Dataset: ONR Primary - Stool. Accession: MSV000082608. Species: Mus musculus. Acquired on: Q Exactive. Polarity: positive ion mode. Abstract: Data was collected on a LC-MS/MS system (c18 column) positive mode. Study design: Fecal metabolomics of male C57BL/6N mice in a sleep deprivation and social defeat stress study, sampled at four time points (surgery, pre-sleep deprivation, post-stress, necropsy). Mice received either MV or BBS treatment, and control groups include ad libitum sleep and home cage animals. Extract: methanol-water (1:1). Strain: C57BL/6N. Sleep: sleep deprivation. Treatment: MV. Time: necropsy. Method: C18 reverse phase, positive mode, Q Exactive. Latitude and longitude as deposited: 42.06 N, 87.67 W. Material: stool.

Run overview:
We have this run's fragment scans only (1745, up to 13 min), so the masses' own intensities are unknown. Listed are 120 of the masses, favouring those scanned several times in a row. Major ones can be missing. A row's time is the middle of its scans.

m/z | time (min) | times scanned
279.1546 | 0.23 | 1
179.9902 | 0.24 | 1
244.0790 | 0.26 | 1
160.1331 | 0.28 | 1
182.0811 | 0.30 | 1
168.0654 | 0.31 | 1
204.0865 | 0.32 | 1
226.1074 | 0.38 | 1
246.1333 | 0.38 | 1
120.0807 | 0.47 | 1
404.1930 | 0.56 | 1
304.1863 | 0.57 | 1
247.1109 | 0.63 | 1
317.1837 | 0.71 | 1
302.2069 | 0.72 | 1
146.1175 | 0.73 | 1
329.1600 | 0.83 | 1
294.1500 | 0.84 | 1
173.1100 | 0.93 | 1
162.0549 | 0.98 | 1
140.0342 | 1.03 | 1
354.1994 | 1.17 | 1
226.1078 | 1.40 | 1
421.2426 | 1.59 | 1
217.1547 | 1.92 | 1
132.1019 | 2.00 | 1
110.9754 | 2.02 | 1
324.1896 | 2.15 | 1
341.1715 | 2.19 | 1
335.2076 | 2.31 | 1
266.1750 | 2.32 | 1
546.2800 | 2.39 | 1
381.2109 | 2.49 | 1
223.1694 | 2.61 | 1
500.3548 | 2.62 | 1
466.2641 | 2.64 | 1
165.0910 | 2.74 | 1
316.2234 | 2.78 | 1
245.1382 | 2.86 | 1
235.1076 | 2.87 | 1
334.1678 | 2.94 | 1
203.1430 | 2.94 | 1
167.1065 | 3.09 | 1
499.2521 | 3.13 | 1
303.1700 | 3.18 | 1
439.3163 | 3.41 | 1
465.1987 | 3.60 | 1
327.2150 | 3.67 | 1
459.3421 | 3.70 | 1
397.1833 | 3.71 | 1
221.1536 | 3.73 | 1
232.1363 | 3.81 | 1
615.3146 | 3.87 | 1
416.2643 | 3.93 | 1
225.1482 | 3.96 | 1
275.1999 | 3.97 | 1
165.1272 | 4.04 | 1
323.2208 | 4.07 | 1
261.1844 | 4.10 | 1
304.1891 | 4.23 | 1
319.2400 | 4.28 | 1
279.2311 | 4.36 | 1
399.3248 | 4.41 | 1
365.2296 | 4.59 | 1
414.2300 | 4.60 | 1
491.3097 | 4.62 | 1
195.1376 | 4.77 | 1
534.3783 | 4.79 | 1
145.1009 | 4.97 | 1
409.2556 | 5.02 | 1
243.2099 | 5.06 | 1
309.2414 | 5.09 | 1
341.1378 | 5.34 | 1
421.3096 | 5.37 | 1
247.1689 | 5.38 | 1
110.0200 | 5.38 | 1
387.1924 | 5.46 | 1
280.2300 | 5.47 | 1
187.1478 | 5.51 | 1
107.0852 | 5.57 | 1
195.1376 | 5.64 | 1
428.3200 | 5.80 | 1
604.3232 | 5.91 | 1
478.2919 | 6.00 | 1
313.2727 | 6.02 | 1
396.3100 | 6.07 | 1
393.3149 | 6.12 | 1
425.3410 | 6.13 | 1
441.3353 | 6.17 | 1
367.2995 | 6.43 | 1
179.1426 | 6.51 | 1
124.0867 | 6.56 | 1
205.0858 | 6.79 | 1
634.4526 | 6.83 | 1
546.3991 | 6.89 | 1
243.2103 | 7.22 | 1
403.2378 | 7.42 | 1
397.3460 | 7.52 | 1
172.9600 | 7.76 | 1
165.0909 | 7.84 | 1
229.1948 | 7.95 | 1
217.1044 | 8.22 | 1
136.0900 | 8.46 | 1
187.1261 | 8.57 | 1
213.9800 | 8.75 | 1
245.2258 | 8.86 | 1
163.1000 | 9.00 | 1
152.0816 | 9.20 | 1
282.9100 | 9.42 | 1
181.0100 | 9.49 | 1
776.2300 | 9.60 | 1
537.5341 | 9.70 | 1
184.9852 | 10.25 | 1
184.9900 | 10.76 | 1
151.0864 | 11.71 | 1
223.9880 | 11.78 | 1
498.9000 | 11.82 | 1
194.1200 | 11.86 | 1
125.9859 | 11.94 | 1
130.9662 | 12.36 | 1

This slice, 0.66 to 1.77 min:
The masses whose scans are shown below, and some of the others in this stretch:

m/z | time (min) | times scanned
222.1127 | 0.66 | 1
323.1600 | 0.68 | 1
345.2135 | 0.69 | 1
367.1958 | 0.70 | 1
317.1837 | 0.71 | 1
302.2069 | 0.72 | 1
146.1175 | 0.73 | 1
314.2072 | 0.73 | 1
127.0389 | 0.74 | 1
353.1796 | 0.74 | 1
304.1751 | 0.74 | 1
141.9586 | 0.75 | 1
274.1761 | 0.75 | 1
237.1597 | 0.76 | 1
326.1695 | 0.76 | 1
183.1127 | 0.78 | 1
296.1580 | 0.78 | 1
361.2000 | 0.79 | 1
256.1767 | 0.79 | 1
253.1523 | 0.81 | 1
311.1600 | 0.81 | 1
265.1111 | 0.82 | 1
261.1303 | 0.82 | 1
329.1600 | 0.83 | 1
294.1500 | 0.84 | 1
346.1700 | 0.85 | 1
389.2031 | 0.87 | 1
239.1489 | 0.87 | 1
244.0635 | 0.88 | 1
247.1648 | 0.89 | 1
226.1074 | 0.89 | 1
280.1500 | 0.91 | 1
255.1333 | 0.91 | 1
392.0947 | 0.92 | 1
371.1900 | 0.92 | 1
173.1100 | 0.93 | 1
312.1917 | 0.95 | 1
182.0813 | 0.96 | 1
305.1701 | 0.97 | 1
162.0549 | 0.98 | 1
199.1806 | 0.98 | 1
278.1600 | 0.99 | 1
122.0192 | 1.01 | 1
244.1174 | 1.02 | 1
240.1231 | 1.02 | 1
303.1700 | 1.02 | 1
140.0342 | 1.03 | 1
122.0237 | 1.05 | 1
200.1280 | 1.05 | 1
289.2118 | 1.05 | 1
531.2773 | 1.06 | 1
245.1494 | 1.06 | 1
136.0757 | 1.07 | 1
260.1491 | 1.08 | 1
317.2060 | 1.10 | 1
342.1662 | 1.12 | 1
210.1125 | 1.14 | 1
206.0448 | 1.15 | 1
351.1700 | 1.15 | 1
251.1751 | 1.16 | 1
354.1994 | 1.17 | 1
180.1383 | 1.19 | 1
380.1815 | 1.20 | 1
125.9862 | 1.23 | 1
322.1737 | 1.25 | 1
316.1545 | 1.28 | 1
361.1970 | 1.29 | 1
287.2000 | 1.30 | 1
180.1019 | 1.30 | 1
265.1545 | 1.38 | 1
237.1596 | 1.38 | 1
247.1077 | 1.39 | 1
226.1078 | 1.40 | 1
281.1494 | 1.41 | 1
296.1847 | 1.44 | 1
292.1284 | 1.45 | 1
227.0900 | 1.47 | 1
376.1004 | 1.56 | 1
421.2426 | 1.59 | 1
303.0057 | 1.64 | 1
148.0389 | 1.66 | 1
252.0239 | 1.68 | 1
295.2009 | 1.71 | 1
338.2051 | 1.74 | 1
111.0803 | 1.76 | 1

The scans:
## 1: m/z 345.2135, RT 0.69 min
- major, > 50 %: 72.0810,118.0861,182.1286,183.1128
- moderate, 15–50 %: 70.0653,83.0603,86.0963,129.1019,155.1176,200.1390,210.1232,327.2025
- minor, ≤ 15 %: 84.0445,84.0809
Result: [M+H]+ of C15H28N4O5; a weak lead is Gln-Val-Val, CC(C)C(NC(=O)C(NC(=O)C(N)CCC(N)=O)C(C)C)C(=O)O or something close to it. Likely class: Polypeptides.
Annotated peaks:
- 327.2025 C15H27N4O4+ loss of H2O
- 210.1232 C10H16N3O2+ loss of C5H13NO3
- 200.1390 C9H18N3O2+ loss of C6H11NO3
- 183.1128 C9H15N2O2+ loss of C6H14N2O3
- 182.1286 C9H16N3O+ loss of C6H13NO4
- 155.1176 C8H15N2O+ loss of C7H14N2O4
- 129.1019 C6H13N2O+
- 118.0861 C5H12NO2+
- 86.0963 C5H12N+
- 84.0809 C5H10N+
- 84.0445 C4H6NO+
- 83.0603 C4H7N2+
- 72.0810 C4H10N+
- 70.0653 C4H8N+
Possible structures for C15H28N4O5 [M+H]+ (probability):
- Gln-Val-Val, CC(C)C(NC(=O)C(NC(=O)C(N)CCC(N)=O)C(C)C)C(=O)O: 0.39
- something else: 0.61

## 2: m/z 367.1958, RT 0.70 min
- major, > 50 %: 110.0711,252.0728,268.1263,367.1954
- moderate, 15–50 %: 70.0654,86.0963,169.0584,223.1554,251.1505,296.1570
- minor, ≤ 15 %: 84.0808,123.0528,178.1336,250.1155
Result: Comes out with scan 1, and the two masses fit one molecule, C15H28N4O5, as [M+H]+ there and [M+Na]+ here. So this ion is probably C15H28N4NaO5+.
Annotated peaks:
- 367.1954 C15H28N4NaO5+ (precursor)
- 296.1570 C12H23N3NaO4+ loss of C3H5NO
- 268.1263 C10H19N3NaO4+ loss of C5H9NO
- 251.1505 C12H19N4O2+
- 250.1155 C10H17N3NaO3+ loss of C5H11NO2
- 223.1554 C11H19N4O+ loss of C4H9NaO4
- 178.1336 C10H16N3+ loss of C5H12NNaO5
- 169.0584 C5H10N2NaO3+ loss of C10H18N2O2
- 123.0528 C4H8N2NaO+
- 110.0711 C5H8N3+
- 86.0963 C5H12N+
- 84.0808 C5H10N+
- 70.0654 C4H8N+

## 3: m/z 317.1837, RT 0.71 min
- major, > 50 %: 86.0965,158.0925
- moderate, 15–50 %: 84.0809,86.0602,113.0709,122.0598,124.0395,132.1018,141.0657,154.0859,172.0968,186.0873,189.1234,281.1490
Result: Low-mass fragments fit 172.0968 C8H14NO3+, 154.0859 C8H12NO2+, 141.0657 C6H9N2O2+, 132.1018 C6H14NO2+, 124.0395 C6H6NO2+, 122.0598 C7H8NO+, 113.0709 C5H9N2O+, 86.0965 C5H12N+, 86.0602 C4H8NO+, 84.0809 C5H10N+.

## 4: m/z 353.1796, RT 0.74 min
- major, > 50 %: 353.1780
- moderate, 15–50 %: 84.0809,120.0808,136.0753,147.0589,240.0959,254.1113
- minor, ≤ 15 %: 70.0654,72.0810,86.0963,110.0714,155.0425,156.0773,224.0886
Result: Ion C14H26N4NaO5+, likely [M+Na]+ of C14H26N4O5; structure open. Another ion of the same compound would help confirm this.
Annotated peaks:
- 353.1780 C14H26N4NaO5+ (precursor)
- 254.1113 C9H17N3NaO4+ loss of C5H9NO
- 240.0959 C8H15N3NaO4+ loss of C6H11NO
- 224.0886 C9H15NNaO4+ loss of C5H11N3O
- 155.0425 C4H8N2NaO3+ loss of C10H18N2O2
- 136.0753 C8H10NO+
- 120.0808 C8H10N+
- 110.0714 C5H8N3+
- 86.0963 C5H12N+
- 84.0809 C5H10N+
- 72.0810 C4H10N+
- 70.0654 C4H8N+

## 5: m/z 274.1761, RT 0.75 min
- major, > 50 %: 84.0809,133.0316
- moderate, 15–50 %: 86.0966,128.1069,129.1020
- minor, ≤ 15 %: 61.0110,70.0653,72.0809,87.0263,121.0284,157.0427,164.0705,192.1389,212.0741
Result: Low-mass fragments fit 129.1020 C6H13N2O+, 128.1069 C7H14NO+, 86.0966 C5H12N+, 84.0809 C5H10N+, 72.0809 C4H10N+, 70.0653 C4H8N+.

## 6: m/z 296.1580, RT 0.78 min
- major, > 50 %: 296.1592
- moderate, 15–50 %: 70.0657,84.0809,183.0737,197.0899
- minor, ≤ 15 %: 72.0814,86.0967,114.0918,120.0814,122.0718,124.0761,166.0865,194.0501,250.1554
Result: Best ion formula, uncertain: C12H23N3NaO4+. Another ion of the same compound would help confirm this.
Annotated peaks:
- 296.1592 C12H23N3NaO4+ (precursor)
- 197.0899 C7H14N2NaO3+ loss of C5H9NO
- 183.0737 C6H12N2NaO3+ loss of C6H11NO
- 166.0865 C9H12NO2+
- 124.0761 C7H10NO+ loss of C5H13N2NaO3
- 122.0718 C6H8N3+
- 120.0814 C8H10N+
- 114.0918 C6H12NO+ loss of C6H11N2NaO3
- 86.0967 C5H12N+
- 84.0809 C5H10N+
- 72.0814 C4H10N+
- 70.0657 C4H8N+

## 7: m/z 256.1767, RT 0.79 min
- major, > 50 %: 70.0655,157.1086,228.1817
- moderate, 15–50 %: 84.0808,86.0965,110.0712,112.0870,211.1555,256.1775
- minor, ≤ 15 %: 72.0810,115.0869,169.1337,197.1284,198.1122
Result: Best ion formula, uncertain: C11H22N5O2+. Likely class: Carboxylic acids and derivatives.
Annotated peaks:
- 256.1775 C11H22N5O2+ (precursor)
- 228.1817 C10H22N5O+ loss of CO
- 211.1555 C10H19N4O+ loss of CH3NO
- 197.1284 C10H17N2O2+ loss of CH5N3
- 169.1337 C9H17N2O+ loss of C2H5N3O
- 157.1086 C6H13N4O+ loss of C5H9NO
- 115.0869 C5H11N2O+ loss of C6H11N3O
- 112.0870 C5H10N3+ loss of C6H12N2O2
- 110.0712 C5H8N3+ loss of C6H14N2O2
- 86.0965 C5H12N+ loss of C6H10N4O2
- 84.0808 C5H10N+ loss of C6H12N4O2
- 72.0810 C4H10N+ loss of C7H12N4O2
- 70.0655 C4H8N+ loss of C7H14N4O2

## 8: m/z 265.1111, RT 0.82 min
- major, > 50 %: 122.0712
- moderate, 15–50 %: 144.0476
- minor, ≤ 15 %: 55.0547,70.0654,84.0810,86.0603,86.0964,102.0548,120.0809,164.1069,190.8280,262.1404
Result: Composition C12H17N4OS+; not identified further. Likely class: Diazines.
Annotated peaks:
- 164.1069 C10H14NO+ loss of C2H3N3S
- 144.0476 C6H10NOS+ loss of C6H7N3
- 122.0712 C6H8N3+ loss of C6H9NOS
- 120.0809 C8H10N+ loss of C4H7N3OS
- 86.0964 C5H12N+ loss of C7H5N3OS
- 84.0810 C5H10N+ loss of C7H7N3OS
- 70.0654 C4H8N+ loss of C8H9N3OS

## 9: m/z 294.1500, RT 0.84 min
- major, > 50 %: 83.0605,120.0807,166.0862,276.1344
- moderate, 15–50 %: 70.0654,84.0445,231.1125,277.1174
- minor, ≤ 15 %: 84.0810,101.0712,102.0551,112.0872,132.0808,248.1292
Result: Low-mass fragments fit 132.0808 C9H10N+, 120.0807 C8H10N+, 102.0551 C4H8NO2+, 101.0712 C4H9N2O+, 84.0810 C5H10N+, 84.0445 C4H6NO+, 83.0605 C4H7N2+, 70.0654 C4H8N+.

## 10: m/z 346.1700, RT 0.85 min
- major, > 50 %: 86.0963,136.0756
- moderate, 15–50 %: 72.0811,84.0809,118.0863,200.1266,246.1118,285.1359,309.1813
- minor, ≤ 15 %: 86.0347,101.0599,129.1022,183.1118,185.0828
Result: Low-mass fragments fit 136.0756 C8H10NO+, 129.1022 C6H13N2O+, 118.0863 C5H12NO2+, 101.0599 C5H9O2+, 86.0963 C5H12N+, 84.0809 C5H10N+, 72.0811 C4H10N+.

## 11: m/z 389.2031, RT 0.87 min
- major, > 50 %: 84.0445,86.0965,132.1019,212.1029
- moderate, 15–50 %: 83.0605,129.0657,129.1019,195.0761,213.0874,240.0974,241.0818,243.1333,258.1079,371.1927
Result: [M+H]+ of C16H28N4O7; a weak lead is Gln-Glu-Leu, CC(C)CC(NC(=O)C(CCC(=O)O)NC(=O)C(N)CCC(N)=O)C(=O)O or something close to it. Likely class: Carboxylic acids and derivatives.
Annotated peaks:
- 371.1927 C16H27N4O6+ loss of H2O
- 258.1079 C10H16N3O5+ loss of C6H13NO2
- 243.1333 C11H19N2O4+ loss of C5H10N2O3
- 241.0818 C10H13N2O5+ loss of C6H16N2O2
- 240.0974 C10H14N3O4+ loss of C6H15NO3
- 213.0874 C9H13N2O4+ loss of C7H16N2O3
- 212.1029 C9H14N3O3+ loss of C7H15NO4
- 195.0761 C9H11N2O3+ loss of C7H18N2O4
- 132.1019 C6H14NO2+
- 129.1019 C6H13N2O+
- 129.0657 C5H9N2O2+
- 86.0965 C5H12N+
- 84.0445 C4H6NO+
- 83.0605 C4H7N2+
Possible structures for C16H28N4O7 [M+H]+ (probability):
- Gln-Glu-Leu, CC(C)CC(NC(=O)C(CCC(=O)O)NC(=O)C(N)CCC(N)=O)C(=O)O: 0.34
- Gln-Glu-Ile, CCC(C)C(NC(=O)C(CCC(=O)O)NC(=O)C(N)CCC(N)=O)C(=O)O: 0.09
- Glu-Gln-Leu, CC(C)CC(NC(=O)C(CCC(N)=O)NC(=O)C(N)CCC(=O)O)C(=O)O: 0.08
- something else: 0.49

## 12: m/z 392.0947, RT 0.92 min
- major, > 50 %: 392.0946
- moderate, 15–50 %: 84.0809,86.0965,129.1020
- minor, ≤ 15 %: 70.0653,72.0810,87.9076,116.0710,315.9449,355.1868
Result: Ion C16H19NNaO9+, likely [M+Na]+ of C16H19NO9; structure open. Another ion of the same compound would help confirm this.
Annotated peaks:
- 392.0946 C16H19NNaO9+ (precursor)
- 116.0710 C5H10NO2+
- 86.0965 C5H12N+
- 84.0809 C5H10N+
- 72.0810 C4H10N+
- 70.0653 C4H8N+

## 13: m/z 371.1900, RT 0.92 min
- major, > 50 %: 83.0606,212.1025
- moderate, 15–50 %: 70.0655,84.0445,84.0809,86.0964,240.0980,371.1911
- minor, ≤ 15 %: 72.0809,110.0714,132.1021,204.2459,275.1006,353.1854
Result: Best ion formula, uncertain: C16H27N4O6+.
Annotated peaks:
- 371.1911 C16H27N4O6+ (precursor)
- 240.0980 C10H14N3O4+ loss of C6H13NO2
- 212.1025 C9H14N3O3+ loss of C7H13NO3
- 132.1021 C6H14NO2+
- 110.0714 C5H8N3+
- 86.0964 C5H12N+
- 84.0809 C5H10N+
- 84.0445 C4H6NO+
- 83.0606 C4H7N2+
- 72.0809 C4H10N+
- 70.0655 C4H8N+
Possible structures for C16H26N4O6 [M+H]+ (probability):
- CCC(C)C(NC(=O)C(CCC(N)=O)NC(=O)C1CCC(=O)N1)C(=O)O (in silico): 0.06
- CC(C)CC(NC(=O)C(CCC(N)=O)NC(=O)C1CCC(=O)N1)C(=O)O (in silico): 0.05
- something else: 0.89

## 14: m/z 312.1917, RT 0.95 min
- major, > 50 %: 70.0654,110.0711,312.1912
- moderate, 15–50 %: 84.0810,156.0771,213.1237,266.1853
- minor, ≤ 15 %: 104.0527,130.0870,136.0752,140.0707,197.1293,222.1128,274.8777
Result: Ion C15H26N3O4+, likely [M+H]+ of C15H25N3O4; structure open.
Annotated peaks:
- 312.1912 C15H26N3O4+ (precursor)
- 266.1853 C14H24N3O2+ loss of CH2O2
- 222.1128 C12H16NO3+ loss of C3H10N2O
- 213.1237 C10H17N2O3+ loss of C5H9NO
- 156.0771 C6H10N3O2+ loss of C9H16O2
- 140.0707 C7H10NO2+ loss of C8H16N2O2
- 136.0752 C8H10NO+ loss of C7H16N2O3
- 130.0870 C6H12NO2+ loss of C9H14N2O2
- 110.0711 C5H8N3+
- 84.0810 C5H10N+
- 70.0654 C4H8N+
Possible structures for C15H25N3O4 [M+H]+ (probability):
- Val-pro-pro, CC(C)C(N)C(=O)N1CCCC1C(=O)N1CCCC1C(=O)O: 0.44
- something else: 0.56

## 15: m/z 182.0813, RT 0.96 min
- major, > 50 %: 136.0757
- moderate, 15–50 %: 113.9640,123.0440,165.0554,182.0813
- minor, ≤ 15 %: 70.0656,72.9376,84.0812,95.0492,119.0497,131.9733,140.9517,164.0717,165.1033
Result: [M+H]+ of C9H11NO3, probably Tyrosine, NC(Cc1ccc(O)cc1)C(=O)O. Likely class: Carboxylic acids and derivatives. This scan alone may not settle the call.
Annotated peaks:
- 182.0813 C9H12NO3+ (precursor)
- 165.0554 C9H9O3+ loss of NH3
- 136.0757 C8H10NO+ tyrosine immonium
- 123.0440 C7H7O2+ loss of C2H5NO
- 119.0497 C8H7O+ loss of CH5NO2
- 95.0492 C6H7O+ loss of C3H5NO2
- 84.0812 C5H10N+ loss of C4H2O3
- 70.0656 C4H8N+ loss of C5H4O3
Possible structures for C9H11NO3 [M+H]+ (probability):
- Tyrosine, NC(Cc1ccc(O)cc1)C(=O)O: 0.87
- something else: 0.13

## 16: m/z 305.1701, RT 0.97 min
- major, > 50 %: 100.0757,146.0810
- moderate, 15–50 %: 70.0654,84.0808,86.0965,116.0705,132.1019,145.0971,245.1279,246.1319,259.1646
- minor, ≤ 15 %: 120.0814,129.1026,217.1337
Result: Ion C13H25N2O6+, likely [M+H]+ of C13H24N2O6; structure open. Likely class: Carboxylic acids and derivatives.
Annotated peaks:
- 259.1646 C12H23N2O4+ loss of CH2O2
- 146.0810 C6H12NO3+ loss of C7H13NO3
- 145.0971 C6H13N2O2+ loss of C7H12O4
- 132.1019 C6H14NO2+ loss of C7H11NO4
- 129.1026 C6H13N2O+ loss of C7H12O5
- 120.0814 C8H10N+
- 116.0705 C5H10NO2+ loss of C8H15NO4
- 100.0757 C5H10NO+
- 86.0965 C5H12N+
- 84.0808 C5H10N+
- 70.0654 C4H8N+
Possible structures for C13H24N2O6 [M+H]+ (probability):
- CCC(C)C(NC(=O)C(NC(C)C(=O)O)C(C)O)C(=O)O (in silico): 0.05
- CCC(C)C(NC(=O)C(C)NC(C(=O)O)C(C)O)C(=O)O (in silico): 0.05
- something else: 0.90

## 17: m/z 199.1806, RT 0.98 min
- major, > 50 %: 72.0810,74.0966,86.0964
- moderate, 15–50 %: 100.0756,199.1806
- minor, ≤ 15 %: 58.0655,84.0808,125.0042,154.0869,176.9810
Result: Best ion formula, uncertain: C11H23N2O+. This scan alone may not settle the call.
Annotated peaks:
- 199.1806 C11H23N2O+ (precursor)
- 100.0756 C5H10NO+ loss of C6H13N
- 86.0964 C5H12N+ loss of C6H11NO
- 84.0808 C5H10N+ loss of C6H13NO
- 74.0966 C4H12N+ loss of C7H11NO
- 72.0810 C4H10N+ loss of C7H13NO
- 58.0655 C3H8N+ loss of C8H15NO

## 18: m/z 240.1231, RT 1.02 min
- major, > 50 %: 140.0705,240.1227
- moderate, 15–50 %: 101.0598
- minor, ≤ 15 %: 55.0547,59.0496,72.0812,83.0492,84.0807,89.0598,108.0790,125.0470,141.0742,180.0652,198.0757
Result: Composition C12H18NO4+; not identified further.
Annotated peaks:
- 240.1227 C12H18NO4+ (precursor)
- 198.0757 C9H12NO4+ loss of C3H6
- 180.0652 C9H10NO3+ loss of C3H8O
- 140.0705 C7H10NO2+ loss of C5H8O2
- 101.0598 C5H9O2+ loss of C7H9NO2
- 83.0492 C5H7O+ loss of C7H11NO3
- 55.0547 C4H7+ loss of C8H11NO4
Possible structures for C12H17NO4 [M+H]+ (probability):
- CCc1c(O)c(=O)ccn1CCCCC(=O)O (in silico): 0.17
- something else: 0.83

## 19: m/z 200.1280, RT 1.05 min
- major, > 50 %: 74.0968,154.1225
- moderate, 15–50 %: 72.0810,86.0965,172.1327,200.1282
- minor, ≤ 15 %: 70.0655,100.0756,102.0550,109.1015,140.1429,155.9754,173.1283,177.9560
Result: Composition C10H18NO3+; not identified further. Likely class: Carboxylic acids and derivatives.
Annotated peaks:
- 200.1282 C10H18NO3+ (precursor)
- 172.1327 C9H18NO2+ loss of CO
- 154.1225 C9H16NO+ loss of CH2O2
- 109.1015 C8H13+ loss of C2H5NO3
- 102.0550 C4H8NO2+ loss of C6H10O
- 100.0756 C5H10NO+ loss of C5H8O2
- 86.0965 C5H12N+ loss of C5H6O3
- 74.0968 C4H12N+ loss of C6H6O3
- 72.0810 C4H10N+ loss of C6H8O3
- 70.0655 C4H8N+ loss of C6H10O3

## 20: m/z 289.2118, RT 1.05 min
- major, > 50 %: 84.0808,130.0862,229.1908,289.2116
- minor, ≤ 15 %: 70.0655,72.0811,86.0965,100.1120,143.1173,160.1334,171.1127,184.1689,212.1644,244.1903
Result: Ion C14H29N2O4+, likely [M+H]+ of C14H28N2O4; structure open. Likely class: Carboxylic acids and derivatives.
Annotated peaks:
- 289.2116 C14H29N2O4+ (precursor)
- 244.1903 C13H26NO3+ loss of CH3NO
- 229.1908 C12H25N2O2+ loss of C2H4O2
- 212.1644 C12H22NO2+ loss of C2H7NO2
- 184.1689 C11H22NO+ loss of C3H7NO3
- 160.1334 C8H18NO2+ loss of C6H11NO2
- 143.1173 C7H15N2O+ loss of C7H14O3
- 130.0862 C6H12NO2+ loss of C8H17NO2
- 100.1120 C6H14N+ loss of C8H15NO4
- 86.0965 C5H12N+
- 84.0808 C5H10N+
- 72.0811 C4H10N+

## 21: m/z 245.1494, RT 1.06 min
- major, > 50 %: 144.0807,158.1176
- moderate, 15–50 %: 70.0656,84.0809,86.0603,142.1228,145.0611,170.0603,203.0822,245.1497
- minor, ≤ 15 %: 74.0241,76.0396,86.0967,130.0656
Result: Composition C11H21N2O4+; not identified further. Likely class: Carboxylic acids and derivatives.
Annotated peaks:
- 245.1497 C11H21N2O4+ (precursor)
- 158.1176 C8H16NO2+ loss of C3H5NO2
- 145.0611 C5H9N2O3+ loss of C6H12O
- 144.0807 C10H10N+
- 142.1228 C8H16NO+ loss of C3H5NO3
- 130.0656 C9H8N+
- 86.0967 C5H12N+ loss of C6H9NO4
- 86.0603 C4H8NO+ loss of C7H13NO3
- 84.0809 C5H10N+ loss of C6H11NO4
- 76.0396 C2H6NO2+ loss of C9H15NO2
- 74.0241 C2H4NO2+ loss of C9H17NO2
- 70.0656 C4H8N+ loss of C7H13NO4

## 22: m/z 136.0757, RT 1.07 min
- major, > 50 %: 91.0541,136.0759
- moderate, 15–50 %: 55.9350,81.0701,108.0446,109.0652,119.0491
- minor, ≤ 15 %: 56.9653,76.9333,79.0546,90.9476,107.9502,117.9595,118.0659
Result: Composition C8H10NO+; not identified further.
Annotated peaks:
- 136.0759 C8H10NO+ (precursor)
- 119.0491 C8H7O+ loss of NH3
- 118.0659 C8H8N+ loss of H2O
- 109.0652 C7H9O+ loss of HCN
- 108.0446 C6H6NO+ loss of C2H4
- 91.0541 C7H7+ loss of CH3NO
- 81.0701 C6H9+ loss of C2HNO
- 79.0546 C6H7+ loss of C2H3NO

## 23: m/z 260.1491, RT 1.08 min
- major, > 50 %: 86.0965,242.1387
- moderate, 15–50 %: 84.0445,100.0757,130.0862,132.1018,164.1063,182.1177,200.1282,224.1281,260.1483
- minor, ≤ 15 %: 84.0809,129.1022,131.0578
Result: Ion C12H22NO5+, likely [M+H]+ of C12H21NO5; structure open. Likely class: Carboxylic acids and derivatives.
Annotated peaks:
- 260.1483 C12H22NO5+ (precursor)
- 242.1387 C12H20NO4+ loss of H2O
- 224.1281 C12H18NO3+ loss of 2 H2O
- 200.1282 C10H18NO3+ loss of C2H4O2
- 182.1177 C10H16NO2+ loss of C2H6O3
- 164.1063 C10H14NO+
- 132.1018 C6H14NO2+ loss of C6H8O3
- 130.0862 C6H12NO2+ loss of C6H10O3
- 100.0757 C5H10NO+ loss of C7H12O4
- 86.0965 C5H12N+ loss of C7H10O5
- 84.0809 C5H10N+ loss of C7H12O5
- 84.0445 C4H6NO+ loss of C8H16O4

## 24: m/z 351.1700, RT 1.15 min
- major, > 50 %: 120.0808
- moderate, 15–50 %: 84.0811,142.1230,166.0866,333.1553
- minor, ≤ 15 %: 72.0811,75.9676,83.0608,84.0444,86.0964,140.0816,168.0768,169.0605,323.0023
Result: Ion C21H23N2O3+, likely [M+H]+ of C21H22N2O3; structure open.
Annotated peaks:
- 169.0605 C7H9N2O3+ loss of C14H14
- 166.0866 C9H12NO2+ loss of C12H11NO
- 142.1230 C8H16NO+
- 120.0808 C8H10N+
- 86.0964 C5H12N+
- 84.0811 C5H10N+
- 84.0444 C4H6NO+
- 83.0608 C4H7N2+
- 72.0811 C4H10N+

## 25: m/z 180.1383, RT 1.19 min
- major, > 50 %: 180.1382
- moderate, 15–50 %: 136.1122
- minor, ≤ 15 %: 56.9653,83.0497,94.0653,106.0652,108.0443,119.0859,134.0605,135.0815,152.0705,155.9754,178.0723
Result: Composition C11H18NO+; not identified further.
Annotated peaks:
- 180.1382 C11H18NO+ (precursor)
- 136.1122 C9H14N+ loss of C2H4O
- 119.0859 C9H11+ loss of C2H7NO
- 108.0443 C6H6NO+ loss of C5H12
- 106.0652 C7H8N+ loss of C4H10O
- 94.0653 C6H8N+ loss of C5H10O
- 83.0497 C5H7O+ loss of C6H11N

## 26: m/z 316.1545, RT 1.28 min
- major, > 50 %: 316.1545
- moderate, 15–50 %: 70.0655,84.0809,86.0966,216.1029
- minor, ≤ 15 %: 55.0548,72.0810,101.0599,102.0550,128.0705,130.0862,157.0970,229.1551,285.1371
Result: Composition C18H22NO4+; not identified further.
Annotated peaks:
- 316.1545 C18H22NO4+ (precursor)
- 130.0862 C6H12NO2+ loss of C12H10O2
- 128.0705 C6H10NO2+ loss of C12H12O2
- 102.0550 C4H8NO2+
- 101.0599 C5H9O2+
- 86.0966 C5H12N+
- 84.0809 C5H10N+
- 72.0810 C4H10N+
- 70.0655 C4H8N+
- 55.0548 C4H7+

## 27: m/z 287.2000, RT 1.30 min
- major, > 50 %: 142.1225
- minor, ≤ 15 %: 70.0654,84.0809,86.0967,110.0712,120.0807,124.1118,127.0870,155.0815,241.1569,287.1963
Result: Low-mass fragments fit 86.0967 C5H12N+, 70.0654 C4H8N+.

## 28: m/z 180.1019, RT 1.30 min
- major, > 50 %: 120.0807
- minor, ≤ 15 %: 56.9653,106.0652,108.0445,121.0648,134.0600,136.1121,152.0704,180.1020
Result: Ion C10H14NO2+, likely [M+H]+ of C10H13NO2; structure open.
Annotated peaks:
- 180.1020 C10H14NO2+ (precursor)
- 152.0704 C8H10NO2+ loss of C2H4
- 134.0600 C8H8NO+ loss of C2H6O
- 120.0807 C8H10N+ loss of C2H4O2
- 108.0445 C6H6NO+ loss of C4H8O
- 106.0652 C7H8N+ loss of C3H6O2
Possible structures for C10H13NO2 [M+H]+ (probability):
- N-[4-(2-hydroxyethyl)phenyl]acetamide, CC(=O)Nc1ccc(CCO)cc1: 0.06
- Methyl l-phenylalaninate, COC(=O)C(N)Cc1ccccc1: 0.04
- something else: 0.90

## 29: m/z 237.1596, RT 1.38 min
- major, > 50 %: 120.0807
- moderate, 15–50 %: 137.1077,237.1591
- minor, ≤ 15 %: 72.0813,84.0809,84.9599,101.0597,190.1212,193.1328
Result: Composition C13H21N2O2+; not identified further.
Annotated peaks:
- 237.1591 C13H21N2O2+ (precursor)
- 193.1328 C11H17N2O+ loss of C2H4O
- 137.1077 C8H13N2+ loss of C5H8O2
- 120.0807 C8H10N+ loss of C5H11NO2
- 101.0597 C5H9O2+ loss of C8H12N2
- 84.0809 C5H10N+ loss of C8H11NO2
- 72.0813 C4H10N+ loss of C9H11NO2

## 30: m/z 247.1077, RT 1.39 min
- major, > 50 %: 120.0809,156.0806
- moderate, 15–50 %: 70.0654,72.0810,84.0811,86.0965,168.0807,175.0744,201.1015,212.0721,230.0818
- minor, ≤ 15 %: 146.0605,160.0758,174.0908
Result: Ion C13H15N2O3+, likely [M+H]+ of C13H14N2O3; structure open.
Annotated peaks:
- 230.0818 C13H12NO3+ loss of NH3
- 201.1015 C12H13N2O+ loss of CH2O2
- 175.0744 C11H11O2+ loss of C2H4N2O
- 174.0908 C11H12NO+ loss of C2H3NO2
- 168.0807 C12H10N+ loss of CH5NO3
- 160.0758 C10H10NO+ loss of C3H5NO2
- 156.0806 C11H10N+ loss of C2H5NO3
- 146.0605 C9H8NO+ loss of C4H7NO2
- 120.0809 C8H10N+ loss of C5H5NO3
- 84.0811 C5H10N+ loss of C8H5NO3
- 72.0810 C4H10N+ loss of C9H5NO3
- 70.0654 C4H8N+ loss of C9H7NO3
Possible structures for C13H14N2O3 [M+H]+ (probability):
- O=C(O)C1Cc2c([nH]c3ccccc23)C(CO)N1: 0.09
- CC(=O)C(=O)NCCc1c[nH]c2ccc(O)cc12 (in silico): 0.04
- something else: 0.87

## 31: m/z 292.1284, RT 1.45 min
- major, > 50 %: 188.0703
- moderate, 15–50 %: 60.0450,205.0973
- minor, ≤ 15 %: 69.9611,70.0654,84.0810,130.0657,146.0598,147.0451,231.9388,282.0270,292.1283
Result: [M+H]+ of C14H17N3O4; probably NC(CO)C(=O)NC(Cc1c[nH]c2ccccc12)C(=O)O or a near isomer. Likely class: Carboxylic acids and derivatives.
Annotated peaks:
- 292.1283 C14H18N3O4+ (precursor)
- 205.0973 C11H13N2O2+ loss of C3H5NO2
- 188.0703 C11H10NO2+ loss of C3H8N2O2
- 146.0598 C9H8NO+ loss of C5H10N2O3
- 130.0657 C9H8N+ loss of C5H10N2O4
- 84.0810 C5H10N+
- 70.0654 C4H8N+
- 60.0450 C2H6NO+

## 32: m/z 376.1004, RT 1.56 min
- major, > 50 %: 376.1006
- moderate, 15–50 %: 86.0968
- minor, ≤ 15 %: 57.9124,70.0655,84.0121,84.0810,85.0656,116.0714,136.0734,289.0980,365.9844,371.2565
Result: Low-mass fragments fit 86.0968 C5H12N+, 84.0810 C5H10N+, 70.0655 C4H8N+.

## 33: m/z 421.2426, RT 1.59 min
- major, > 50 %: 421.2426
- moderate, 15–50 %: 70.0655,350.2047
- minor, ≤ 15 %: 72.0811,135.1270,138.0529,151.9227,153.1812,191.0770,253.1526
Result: Low-mass fragments fit 72.0811 C4H10N+, 70.0655 C4H8N+.

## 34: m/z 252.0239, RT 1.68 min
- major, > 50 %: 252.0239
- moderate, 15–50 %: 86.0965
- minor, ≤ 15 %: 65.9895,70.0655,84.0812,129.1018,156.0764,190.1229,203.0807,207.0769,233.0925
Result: No confident match or formula.

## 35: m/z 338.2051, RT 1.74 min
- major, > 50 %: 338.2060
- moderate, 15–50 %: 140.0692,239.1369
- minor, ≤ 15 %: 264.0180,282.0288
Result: Best ion formula, uncertain: C15H29N3NaO4+. This scan alone may not settle the call.
Annotated peaks:
- 338.2060 C15H29N3NaO4+ (precursor)
- 239.1369 C10H20N2NaO3+ loss of C5H9NO
Possible structures for C15H29N3O4 [M+Na]+ (probability):
- CC(C)C(N)C(=O)NC(C(=O)NC(C(=O)O)C(C)C)C(C)C: 0.06
- Ile-Ala-Ile, CCC(C)C(N)C(=O)NC(C)C(=O)NC(C(=O)O)C(C)CC: 0.04
- Ala-Ile-Ile, CCC(C)C(NC(=O)C(NC(=O)C(C)N)C(C)CC)C(=O)O: 0.04
- something else: 0.86

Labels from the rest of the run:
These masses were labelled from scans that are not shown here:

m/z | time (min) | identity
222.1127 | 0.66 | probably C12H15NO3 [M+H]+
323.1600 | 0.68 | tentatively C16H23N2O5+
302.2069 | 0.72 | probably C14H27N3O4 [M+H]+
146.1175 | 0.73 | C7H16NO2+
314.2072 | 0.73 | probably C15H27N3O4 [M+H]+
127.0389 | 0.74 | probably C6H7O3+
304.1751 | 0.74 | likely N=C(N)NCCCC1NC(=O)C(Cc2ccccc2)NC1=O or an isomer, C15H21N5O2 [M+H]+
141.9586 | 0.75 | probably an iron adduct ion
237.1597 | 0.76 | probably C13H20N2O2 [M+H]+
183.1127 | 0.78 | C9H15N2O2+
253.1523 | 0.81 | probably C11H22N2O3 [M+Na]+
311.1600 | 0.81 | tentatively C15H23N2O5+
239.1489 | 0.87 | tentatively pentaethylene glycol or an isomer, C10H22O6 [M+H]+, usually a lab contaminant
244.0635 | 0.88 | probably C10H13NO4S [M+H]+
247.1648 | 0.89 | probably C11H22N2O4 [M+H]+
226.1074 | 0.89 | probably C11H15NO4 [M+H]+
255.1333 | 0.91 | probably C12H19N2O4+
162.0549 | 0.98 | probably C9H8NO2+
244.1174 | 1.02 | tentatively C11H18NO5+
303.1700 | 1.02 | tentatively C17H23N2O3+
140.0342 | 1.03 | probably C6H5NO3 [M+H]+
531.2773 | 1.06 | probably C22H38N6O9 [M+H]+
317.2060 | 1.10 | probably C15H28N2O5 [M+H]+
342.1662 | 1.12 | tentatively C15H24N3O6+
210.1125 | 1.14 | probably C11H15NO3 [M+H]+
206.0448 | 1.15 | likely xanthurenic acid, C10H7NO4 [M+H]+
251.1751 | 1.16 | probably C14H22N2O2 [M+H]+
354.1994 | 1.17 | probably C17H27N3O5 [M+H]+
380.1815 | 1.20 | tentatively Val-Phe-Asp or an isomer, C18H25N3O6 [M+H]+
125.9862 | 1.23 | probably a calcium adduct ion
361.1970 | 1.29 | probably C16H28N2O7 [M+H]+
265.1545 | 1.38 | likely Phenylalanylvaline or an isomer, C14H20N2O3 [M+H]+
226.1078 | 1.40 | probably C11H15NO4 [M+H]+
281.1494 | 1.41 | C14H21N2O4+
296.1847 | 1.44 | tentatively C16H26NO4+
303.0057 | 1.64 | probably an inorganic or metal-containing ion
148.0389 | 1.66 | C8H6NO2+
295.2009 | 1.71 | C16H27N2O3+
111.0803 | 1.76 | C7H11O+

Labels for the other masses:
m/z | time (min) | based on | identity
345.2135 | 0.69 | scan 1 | tentatively Gln-Val-Val or an isomer, C15H28N4O5 [M+H]+
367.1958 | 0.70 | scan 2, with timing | probably [M+Na]+ of the molecule that gives 345.2135 (tentatively Gln-Val-Val or an isomer)
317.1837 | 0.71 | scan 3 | unlabelled
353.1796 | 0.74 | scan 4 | probably C14H26N4O5 [M+Na]+
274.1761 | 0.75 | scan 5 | unlabelled
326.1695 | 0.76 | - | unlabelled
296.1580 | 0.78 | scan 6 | tentatively C12H23N3NaO4+
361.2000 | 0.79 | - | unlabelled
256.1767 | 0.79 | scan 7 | tentatively C11H22N5O2+
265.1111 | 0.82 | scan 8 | C12H17N4OS+
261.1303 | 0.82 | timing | probably [M+Na]+ of the molecule that gives 239.1489 (tentatively pentaethylene glycol or an isomer), usually a lab contaminant
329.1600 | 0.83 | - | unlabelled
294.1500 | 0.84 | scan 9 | unlabelled
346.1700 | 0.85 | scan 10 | unlabelled
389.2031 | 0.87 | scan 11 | tentatively Gln-Glu-Leu or an isomer, C16H28N4O7 [M+H]+
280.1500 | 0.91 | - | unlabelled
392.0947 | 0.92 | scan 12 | probably C16H19NO9 [M+Na]+
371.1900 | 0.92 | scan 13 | tentatively C16H27N4O6+
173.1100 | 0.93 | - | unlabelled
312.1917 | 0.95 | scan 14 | probably C15H25N3O4 [M+H]+
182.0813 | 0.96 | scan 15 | likely Tyrosine, C9H11NO3 [M+H]+
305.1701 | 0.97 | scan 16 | probably C13H24N2O6 [M+H]+
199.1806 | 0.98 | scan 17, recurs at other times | tentatively C11H23N2O+ (perhaps background, or a peak's tail)
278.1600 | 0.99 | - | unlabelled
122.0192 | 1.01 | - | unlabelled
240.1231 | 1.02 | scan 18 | C12H18NO4+
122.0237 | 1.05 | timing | probably [M+H-H2O]+ of the molecule that gives 140.0342 (C6H5NO3)
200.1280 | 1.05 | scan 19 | C10H18NO3+
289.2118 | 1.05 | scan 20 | probably C14H28N2O4 [M+H]+
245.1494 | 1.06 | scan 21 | C11H21N2O4+
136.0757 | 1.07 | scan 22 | C8H10NO+
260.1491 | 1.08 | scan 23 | probably C12H21NO5 [M+H]+
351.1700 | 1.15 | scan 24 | probably C21H22N2O3 [M+H]+
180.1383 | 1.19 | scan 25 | C11H18NO+
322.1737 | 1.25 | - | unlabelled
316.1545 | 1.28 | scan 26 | C18H22NO4+
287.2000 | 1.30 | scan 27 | unlabelled
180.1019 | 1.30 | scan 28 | probably C10H13NO2 [M+H]+
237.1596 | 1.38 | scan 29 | C13H21N2O2+
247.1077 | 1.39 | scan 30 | probably C13H14N2O3 [M+H]+
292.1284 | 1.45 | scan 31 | likely NC(CO)C(=O)NC(Cc1c[nH]c2ccccc12)C(=O)O or an isomer, C14H17N3O4 [M+H]+
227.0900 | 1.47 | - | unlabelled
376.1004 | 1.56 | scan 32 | unlabelled
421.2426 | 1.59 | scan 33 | unlabelled
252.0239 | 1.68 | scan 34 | unlabelled
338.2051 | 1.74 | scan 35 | tentatively C15H29N3NaO4+

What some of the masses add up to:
- At 0.69 min, 2 masses probably come from one molecule, tentatively Gln-Val-Val or an isomer (C15H28N4O5): 345.2135 [M+H]+ and 367.1958 [M+Na]+.
- At 0.87 min, 2 masses probably come from one molecule, tentatively pentaethylene glycol or an isomer (C10H22O6), usually a lab contaminant: 239.1489 [M+H]+ and 261.1303 [M+Na]+.
- At 1.03 min, 2 masses probably come from one molecule, C6H5NO3: 140.0342 [M+H]+ and 122.0237 [M+H-H2O]+.